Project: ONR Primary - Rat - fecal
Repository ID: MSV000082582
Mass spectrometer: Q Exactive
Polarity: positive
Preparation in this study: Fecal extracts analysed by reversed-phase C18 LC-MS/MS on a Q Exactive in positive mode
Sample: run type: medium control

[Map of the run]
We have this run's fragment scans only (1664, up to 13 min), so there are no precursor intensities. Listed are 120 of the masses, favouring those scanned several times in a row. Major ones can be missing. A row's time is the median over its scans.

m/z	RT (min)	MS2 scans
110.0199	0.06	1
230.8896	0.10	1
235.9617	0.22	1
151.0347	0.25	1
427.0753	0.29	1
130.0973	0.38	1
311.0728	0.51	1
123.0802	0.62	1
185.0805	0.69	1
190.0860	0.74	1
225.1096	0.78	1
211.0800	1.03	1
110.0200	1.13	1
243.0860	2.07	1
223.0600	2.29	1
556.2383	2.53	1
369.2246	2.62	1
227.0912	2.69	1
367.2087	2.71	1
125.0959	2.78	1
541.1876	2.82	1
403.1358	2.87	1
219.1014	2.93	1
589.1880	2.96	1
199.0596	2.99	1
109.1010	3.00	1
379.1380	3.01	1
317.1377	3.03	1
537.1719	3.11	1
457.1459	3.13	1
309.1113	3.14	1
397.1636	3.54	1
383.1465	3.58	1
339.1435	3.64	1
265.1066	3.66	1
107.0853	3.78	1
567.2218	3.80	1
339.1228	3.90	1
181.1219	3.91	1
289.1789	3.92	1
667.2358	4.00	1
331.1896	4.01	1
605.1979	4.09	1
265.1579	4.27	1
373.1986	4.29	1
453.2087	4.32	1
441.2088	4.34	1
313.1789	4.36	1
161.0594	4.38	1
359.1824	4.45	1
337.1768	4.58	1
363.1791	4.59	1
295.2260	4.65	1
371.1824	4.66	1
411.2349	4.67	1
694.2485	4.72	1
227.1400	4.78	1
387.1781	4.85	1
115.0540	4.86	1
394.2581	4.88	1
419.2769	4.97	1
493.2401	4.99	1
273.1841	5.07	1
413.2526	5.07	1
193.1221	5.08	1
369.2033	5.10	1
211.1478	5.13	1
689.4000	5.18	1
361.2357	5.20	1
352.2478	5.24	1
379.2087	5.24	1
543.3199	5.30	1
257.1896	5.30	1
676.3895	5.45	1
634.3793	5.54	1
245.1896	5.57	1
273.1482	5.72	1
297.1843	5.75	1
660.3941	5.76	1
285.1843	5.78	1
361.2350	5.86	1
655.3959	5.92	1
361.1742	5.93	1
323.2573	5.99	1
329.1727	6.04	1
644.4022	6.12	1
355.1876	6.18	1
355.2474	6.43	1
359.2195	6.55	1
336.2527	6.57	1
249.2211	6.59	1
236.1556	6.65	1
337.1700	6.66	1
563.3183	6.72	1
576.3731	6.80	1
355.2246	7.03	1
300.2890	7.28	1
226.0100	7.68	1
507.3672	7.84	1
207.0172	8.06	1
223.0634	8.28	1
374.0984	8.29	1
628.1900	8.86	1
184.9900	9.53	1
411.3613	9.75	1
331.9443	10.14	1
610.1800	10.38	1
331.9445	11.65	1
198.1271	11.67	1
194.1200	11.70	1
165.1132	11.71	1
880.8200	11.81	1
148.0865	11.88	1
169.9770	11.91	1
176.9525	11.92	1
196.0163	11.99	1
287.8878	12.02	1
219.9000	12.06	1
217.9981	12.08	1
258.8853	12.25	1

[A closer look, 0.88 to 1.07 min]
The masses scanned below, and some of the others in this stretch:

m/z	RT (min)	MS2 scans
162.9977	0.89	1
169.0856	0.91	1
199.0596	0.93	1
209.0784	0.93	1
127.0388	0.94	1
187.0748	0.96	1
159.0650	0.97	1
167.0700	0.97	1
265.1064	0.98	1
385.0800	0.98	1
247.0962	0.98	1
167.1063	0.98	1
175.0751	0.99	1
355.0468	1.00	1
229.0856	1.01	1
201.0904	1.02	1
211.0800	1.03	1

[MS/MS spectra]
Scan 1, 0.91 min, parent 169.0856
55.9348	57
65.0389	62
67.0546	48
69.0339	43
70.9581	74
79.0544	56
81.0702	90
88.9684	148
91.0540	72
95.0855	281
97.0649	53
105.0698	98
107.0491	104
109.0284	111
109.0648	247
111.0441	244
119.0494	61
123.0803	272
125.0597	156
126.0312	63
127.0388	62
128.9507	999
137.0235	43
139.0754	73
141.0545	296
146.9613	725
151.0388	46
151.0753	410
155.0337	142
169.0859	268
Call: Ion formula C9H13O3+; adduct and structure open.
Peak formulas, by exact mass: 65.0389 = C5H5+; 67.0546 = C5H7+; 69.0339 = C4H5O+; 79.0544 = C6H7+; 81.0702 = C6H9+; 91.0540 = C7H7+; 95.0855 = C7H11+; 97.0649 = C6H9O+; 105.0698 = C8H9+; 107.0491 = C7H7O+; 109.0284 = C6H5O2+; 109.0648 = C7H9O+; 111.0441 = C6H7O2+; 119.0494 = C8H7O+; 123.0803 = C8H11O+; 125.0597 = C7H9O2+; 127.0388 = C6H7O3+; 139.0754 = C8H11O2+; 141.0545 = C7H9O3+; 151.0753 = C9H11O2+; 169.0859 = C9H13O3+ precursor

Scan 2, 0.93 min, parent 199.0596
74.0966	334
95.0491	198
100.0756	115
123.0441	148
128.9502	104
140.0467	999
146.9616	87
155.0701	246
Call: Likely Syringic acid, COc1cc(C(=O)O)cc(OC)c1O or a close isomer (C9H10O5, [M+H]+). Class: Benzene and substituted derivatives.
Ranked candidates for C9H10O5 [M+H]+: 38% Syringic acid, COc1cc(C(=O)O)cc(OC)c1O; 5% 3-Hydroxy-4,5-dimethoxybenzoic acid, COc1cc(C(=O)O)cc(O)c1OC; 57% something else
Peak formulas, by exact mass: 95.0491 = C6H7O+; 123.0441 = C7H7O2+; 140.0467 = C7H8O3+•; 155.0701 = C8H11O3+

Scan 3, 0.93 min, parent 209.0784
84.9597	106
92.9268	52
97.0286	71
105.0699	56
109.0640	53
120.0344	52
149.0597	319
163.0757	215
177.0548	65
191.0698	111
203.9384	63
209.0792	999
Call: By mass alone: 97.0286 C5H5O2+. No confident formula. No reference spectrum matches.

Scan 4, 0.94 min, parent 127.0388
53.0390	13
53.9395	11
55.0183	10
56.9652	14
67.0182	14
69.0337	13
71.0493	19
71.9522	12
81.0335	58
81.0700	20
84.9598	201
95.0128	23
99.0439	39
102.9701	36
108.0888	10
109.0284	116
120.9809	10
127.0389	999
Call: Ion formula C6H7O3+; adduct and structure open.
Peak formulas, by exact mass: 53.0390 = C4H5+; 55.0183 = C3H3O+; 67.0182 = C4H3O+; 69.0337 = C4H5O+; 71.0493 = C4H7O+; 81.0335 = C5H5O+; 95.0128 = C5H3O2+; 99.0439 = C5H7O2+; 109.0284 = C6H5O2+; 127.0389 = C6H7O3+ precursor

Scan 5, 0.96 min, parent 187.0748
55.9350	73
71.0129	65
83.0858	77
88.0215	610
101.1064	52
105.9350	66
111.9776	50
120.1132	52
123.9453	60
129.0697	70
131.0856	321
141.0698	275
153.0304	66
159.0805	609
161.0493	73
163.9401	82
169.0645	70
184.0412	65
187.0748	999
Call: Likely formula C12H10O2 ([M+H]+, ion C12H11O2+).
Ranked candidates for C12H10O2 [M+H]+: 19% 2,3-Dimethyl-1,4-naphthoquinone, CC1=C(C)C(=O)c2ccccc2C1=O; 8% Eutypine, C=C(C)C#Cc1cc(C=O)ccc1O; 5% 3,8-Dimethyl-1,2-naphthoquinone, CC1=Cc2cccc(C)c2C(=O)C1=O; 68% something else
Peak formulas, by exact mass: 71.0129 = C3H3O2+; 129.0697 = C10H9+; 131.0856 = C10H11+; 141.0698 = C11H9+; 159.0805 = C11H11O+; 169.0645 = C12H9O+; 187.0748 = C12H11O2+ precursor

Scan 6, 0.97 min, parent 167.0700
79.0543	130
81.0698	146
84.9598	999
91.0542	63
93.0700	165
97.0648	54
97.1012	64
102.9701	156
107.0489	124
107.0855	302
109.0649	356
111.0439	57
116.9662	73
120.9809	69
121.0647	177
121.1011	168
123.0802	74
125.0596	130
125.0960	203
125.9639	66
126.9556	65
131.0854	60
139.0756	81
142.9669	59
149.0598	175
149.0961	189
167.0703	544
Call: Likely formula C9H10O3 ([M+H]+, ion C9H11O3+).

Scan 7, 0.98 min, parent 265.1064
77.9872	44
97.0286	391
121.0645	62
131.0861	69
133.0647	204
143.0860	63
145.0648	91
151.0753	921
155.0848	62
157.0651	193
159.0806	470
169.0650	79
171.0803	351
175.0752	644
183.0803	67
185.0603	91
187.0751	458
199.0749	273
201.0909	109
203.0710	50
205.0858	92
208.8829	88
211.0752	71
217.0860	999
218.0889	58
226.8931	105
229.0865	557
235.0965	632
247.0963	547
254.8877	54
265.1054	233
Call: Ion formula C14H17O5+; adduct and structure open.
Peak formulas, by exact mass: 97.0286 = C5H5O2+; 121.0645 = C8H9O+; 131.0861 = C10H11+; 133.0647 = C9H9O+; 143.0860 = C11H11+; 145.0648 = C10H9O+; 151.0753 = C9H11O2+; 155.0848 = C12H11+; 157.0651 = C11H9O+; 159.0806 = C11H11O+; 169.0650 = C12H9O+; 171.0803 = C12H11O+; 175.0752 = C11H11O2+; 183.0803 = C13H11O+; 185.0603 = C12H9O2+; 187.0751 = C12H11O2+; 199.0749 = C13H11O2+; 201.0909 = C13H13O2+; 203.0710 = C12H11O3+; 205.0858 = C12H13O3+; 211.0752 = C14H11O2+; 217.0860 = C13H13O3+; 229.0865 = C14H13O3+; 235.0965 = C13H15O4+; 247.0963 = C14H15O4+; 265.1054 = C14H17O5+ precursor

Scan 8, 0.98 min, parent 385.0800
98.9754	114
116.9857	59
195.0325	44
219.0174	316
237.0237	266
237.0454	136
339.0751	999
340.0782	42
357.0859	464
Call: Losses from the precursor: CO to 357.0859, CH2O2 to 339.0751. No confident formula. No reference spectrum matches.

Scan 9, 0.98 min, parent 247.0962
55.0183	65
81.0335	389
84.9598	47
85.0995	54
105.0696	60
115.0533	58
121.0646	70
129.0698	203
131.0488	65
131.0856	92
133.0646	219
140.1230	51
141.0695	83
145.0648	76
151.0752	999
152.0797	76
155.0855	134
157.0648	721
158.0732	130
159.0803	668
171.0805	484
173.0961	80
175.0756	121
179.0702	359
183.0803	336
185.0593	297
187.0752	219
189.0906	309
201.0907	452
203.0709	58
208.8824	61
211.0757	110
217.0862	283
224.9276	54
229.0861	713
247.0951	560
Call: Ion formula C14H15O4+; adduct and structure open.
Peak formulas, by exact mass: 55.0183 = C3H3O+; 81.0335 = C5H5O+; 105.0696 = C8H9+; 115.0533 = C9H7+; 121.0646 = C8H9O+; 129.0698 = C10H9+; 131.0488 = C9H7O+; 131.0856 = C10H11+; 133.0646 = C9H9O+; 141.0695 = C11H9+; 145.0648 = C10H9O+; 151.0752 = C9H11O2+; 155.0855 = C12H11+; 157.0648 = C11H9O+; 158.0732 = C11H10O+•; 159.0803 = C11H11O+; 171.0805 = C12H11O+; 173.0961 = C12H13O+; 175.0756 = C11H11O2+; 179.0702 = C10H11O3+; 183.0803 = C13H11O+; 185.0593 = C12H9O2+; 187.0752 = C12H11O2+; 189.0906 = C12H13O2+; 201.0907 = C13H13O2+; 203.0709 = C12H11O3+; 211.0757 = C14H11O2+; 217.0862 = C13H13O3+; 229.0861 = C14H13O3+; 247.0951 = C14H15O4+ precursor

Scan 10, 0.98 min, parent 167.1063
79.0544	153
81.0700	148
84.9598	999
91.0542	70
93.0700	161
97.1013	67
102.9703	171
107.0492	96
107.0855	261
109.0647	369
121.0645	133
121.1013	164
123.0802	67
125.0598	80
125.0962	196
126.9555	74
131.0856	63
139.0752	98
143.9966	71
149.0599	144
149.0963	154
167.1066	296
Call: Likely formula C10H14O2 ([M+H]+, ion C10H15O2+).
Peak formulas, by exact mass: 79.0544 = C6H7+; 81.0700 = C6H9+; 91.0542 = C7H7+; 93.0700 = C7H9+; 97.1013 = C7H13+; 107.0492 = C7H7O+; 107.0855 = C8H11+; 109.0647 = C7H9O+; 121.0645 = C8H9O+; 121.1013 = C9H13+; 123.0802 = C8H11O+; 125.0598 = C7H9O2+; 125.0962 = C8H13O+; 131.0856 = C10H11+; 139.0752 = C8H11O2+; 149.0963 = C10H13O+; 167.1066 = C10H15O2+ precursor

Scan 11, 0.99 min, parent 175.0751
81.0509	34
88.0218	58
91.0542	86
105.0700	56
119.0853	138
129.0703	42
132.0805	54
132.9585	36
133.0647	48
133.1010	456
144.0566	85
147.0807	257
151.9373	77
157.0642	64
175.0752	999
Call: Ion formula C11H11O2+; adduct and structure open.
Peak formulas, by exact mass: 91.0542 = C7H7+; 105.0700 = C8H9+; 119.0853 = C9H11+; 129.0703 = C10H9+; 133.0647 = C9H9O+; 144.0566 = C10H8O+•; 147.0807 = C10H11O+; 157.0642 = C11H9O+; 175.0752 = C11H11O2+ precursor

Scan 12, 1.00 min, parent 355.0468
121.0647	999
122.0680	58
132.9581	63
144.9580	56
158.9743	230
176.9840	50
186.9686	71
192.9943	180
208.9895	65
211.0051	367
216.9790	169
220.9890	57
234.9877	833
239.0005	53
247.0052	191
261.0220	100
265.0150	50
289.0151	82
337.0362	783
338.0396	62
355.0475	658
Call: Losses from the precursor: H2O to 337.0362, C6H10O5 to 192.9943. By mass alone: 121.0647 C8H9O+. No confident formula. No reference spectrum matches.

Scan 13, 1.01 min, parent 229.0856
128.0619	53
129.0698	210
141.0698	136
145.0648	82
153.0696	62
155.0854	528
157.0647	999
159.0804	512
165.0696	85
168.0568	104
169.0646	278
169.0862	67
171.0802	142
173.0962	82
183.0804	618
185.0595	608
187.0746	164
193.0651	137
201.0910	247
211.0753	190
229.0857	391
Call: Ion formula C14H13O3+; adduct and structure open.
Peak formulas, by exact mass: 129.0698 = C10H9+; 141.0698 = C11H9+; 145.0648 = C10H9O+; 153.0696 = C12H9+; 155.0854 = C12H11+; 157.0647 = C11H9O+; 159.0804 = C11H11O+; 165.0696 = C13H9+; 168.0568 = C12H8O+•; 169.0646 = C12H9O+; 171.0802 = C12H11O+; 173.0962 = C12H13O+; 183.0804 = C13H11O+; 185.0595 = C12H9O2+; 187.0746 = C12H11O2+; 193.0651 = C14H9O+; 201.0910 = C13H13O2+; 211.0753 = C14H11O2+; 229.0857 = C14H13O3+ precursor

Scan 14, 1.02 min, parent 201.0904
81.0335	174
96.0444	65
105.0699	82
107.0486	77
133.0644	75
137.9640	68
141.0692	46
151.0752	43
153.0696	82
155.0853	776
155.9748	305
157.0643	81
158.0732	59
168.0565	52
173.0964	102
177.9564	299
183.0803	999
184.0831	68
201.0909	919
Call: Ion formula C13H13O2+; adduct and structure open.
Peak formulas, by exact mass: 81.0335 = C5H5O+; 105.0699 = C8H9+; 107.0486 = C7H7O+; 133.0644 = C9H9O+; 141.0692 = C11H9+; 151.0752 = C9H11O2+; 153.0696 = C12H9+; 155.0853 = C12H11+; 157.0643 = C11H9O+; 173.0964 = C12H13O+; 183.0803 = C13H11O+; 201.0909 = C13H13O2+ precursor

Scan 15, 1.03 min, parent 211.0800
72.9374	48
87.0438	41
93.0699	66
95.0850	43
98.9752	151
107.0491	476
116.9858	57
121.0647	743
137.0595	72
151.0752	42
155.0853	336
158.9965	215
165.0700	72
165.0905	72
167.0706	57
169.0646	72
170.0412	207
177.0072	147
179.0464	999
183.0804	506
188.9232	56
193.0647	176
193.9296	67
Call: By mass alone: 121.0647 C8H9O+, 107.0491 C7H7O+, 93.0699 C7H9+. No confident formula. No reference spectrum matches.

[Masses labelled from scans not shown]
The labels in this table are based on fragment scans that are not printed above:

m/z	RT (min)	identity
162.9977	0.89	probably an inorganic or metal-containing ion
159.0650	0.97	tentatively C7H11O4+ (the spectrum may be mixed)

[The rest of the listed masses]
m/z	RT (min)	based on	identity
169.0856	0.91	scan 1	C9H13O3+
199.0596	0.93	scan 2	likely Syringic acid or an isomer, C9H10O5 [M+H]+
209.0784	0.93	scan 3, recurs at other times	unknown (perhaps background, or a peak's tail)
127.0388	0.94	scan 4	C6H7O3+
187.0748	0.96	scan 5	probably C12H10O2 [M+H]+
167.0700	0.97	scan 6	probably C9H10O3 [M+H]+
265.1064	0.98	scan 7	C14H17O5+
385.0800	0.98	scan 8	unknown
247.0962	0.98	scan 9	C14H15O4+
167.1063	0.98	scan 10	probably C10H14O2 [M+H]+
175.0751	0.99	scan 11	C11H11O2+
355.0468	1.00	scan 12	unknown
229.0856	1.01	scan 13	C14H13O3+
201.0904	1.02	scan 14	C13H13O2+
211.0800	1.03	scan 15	unknown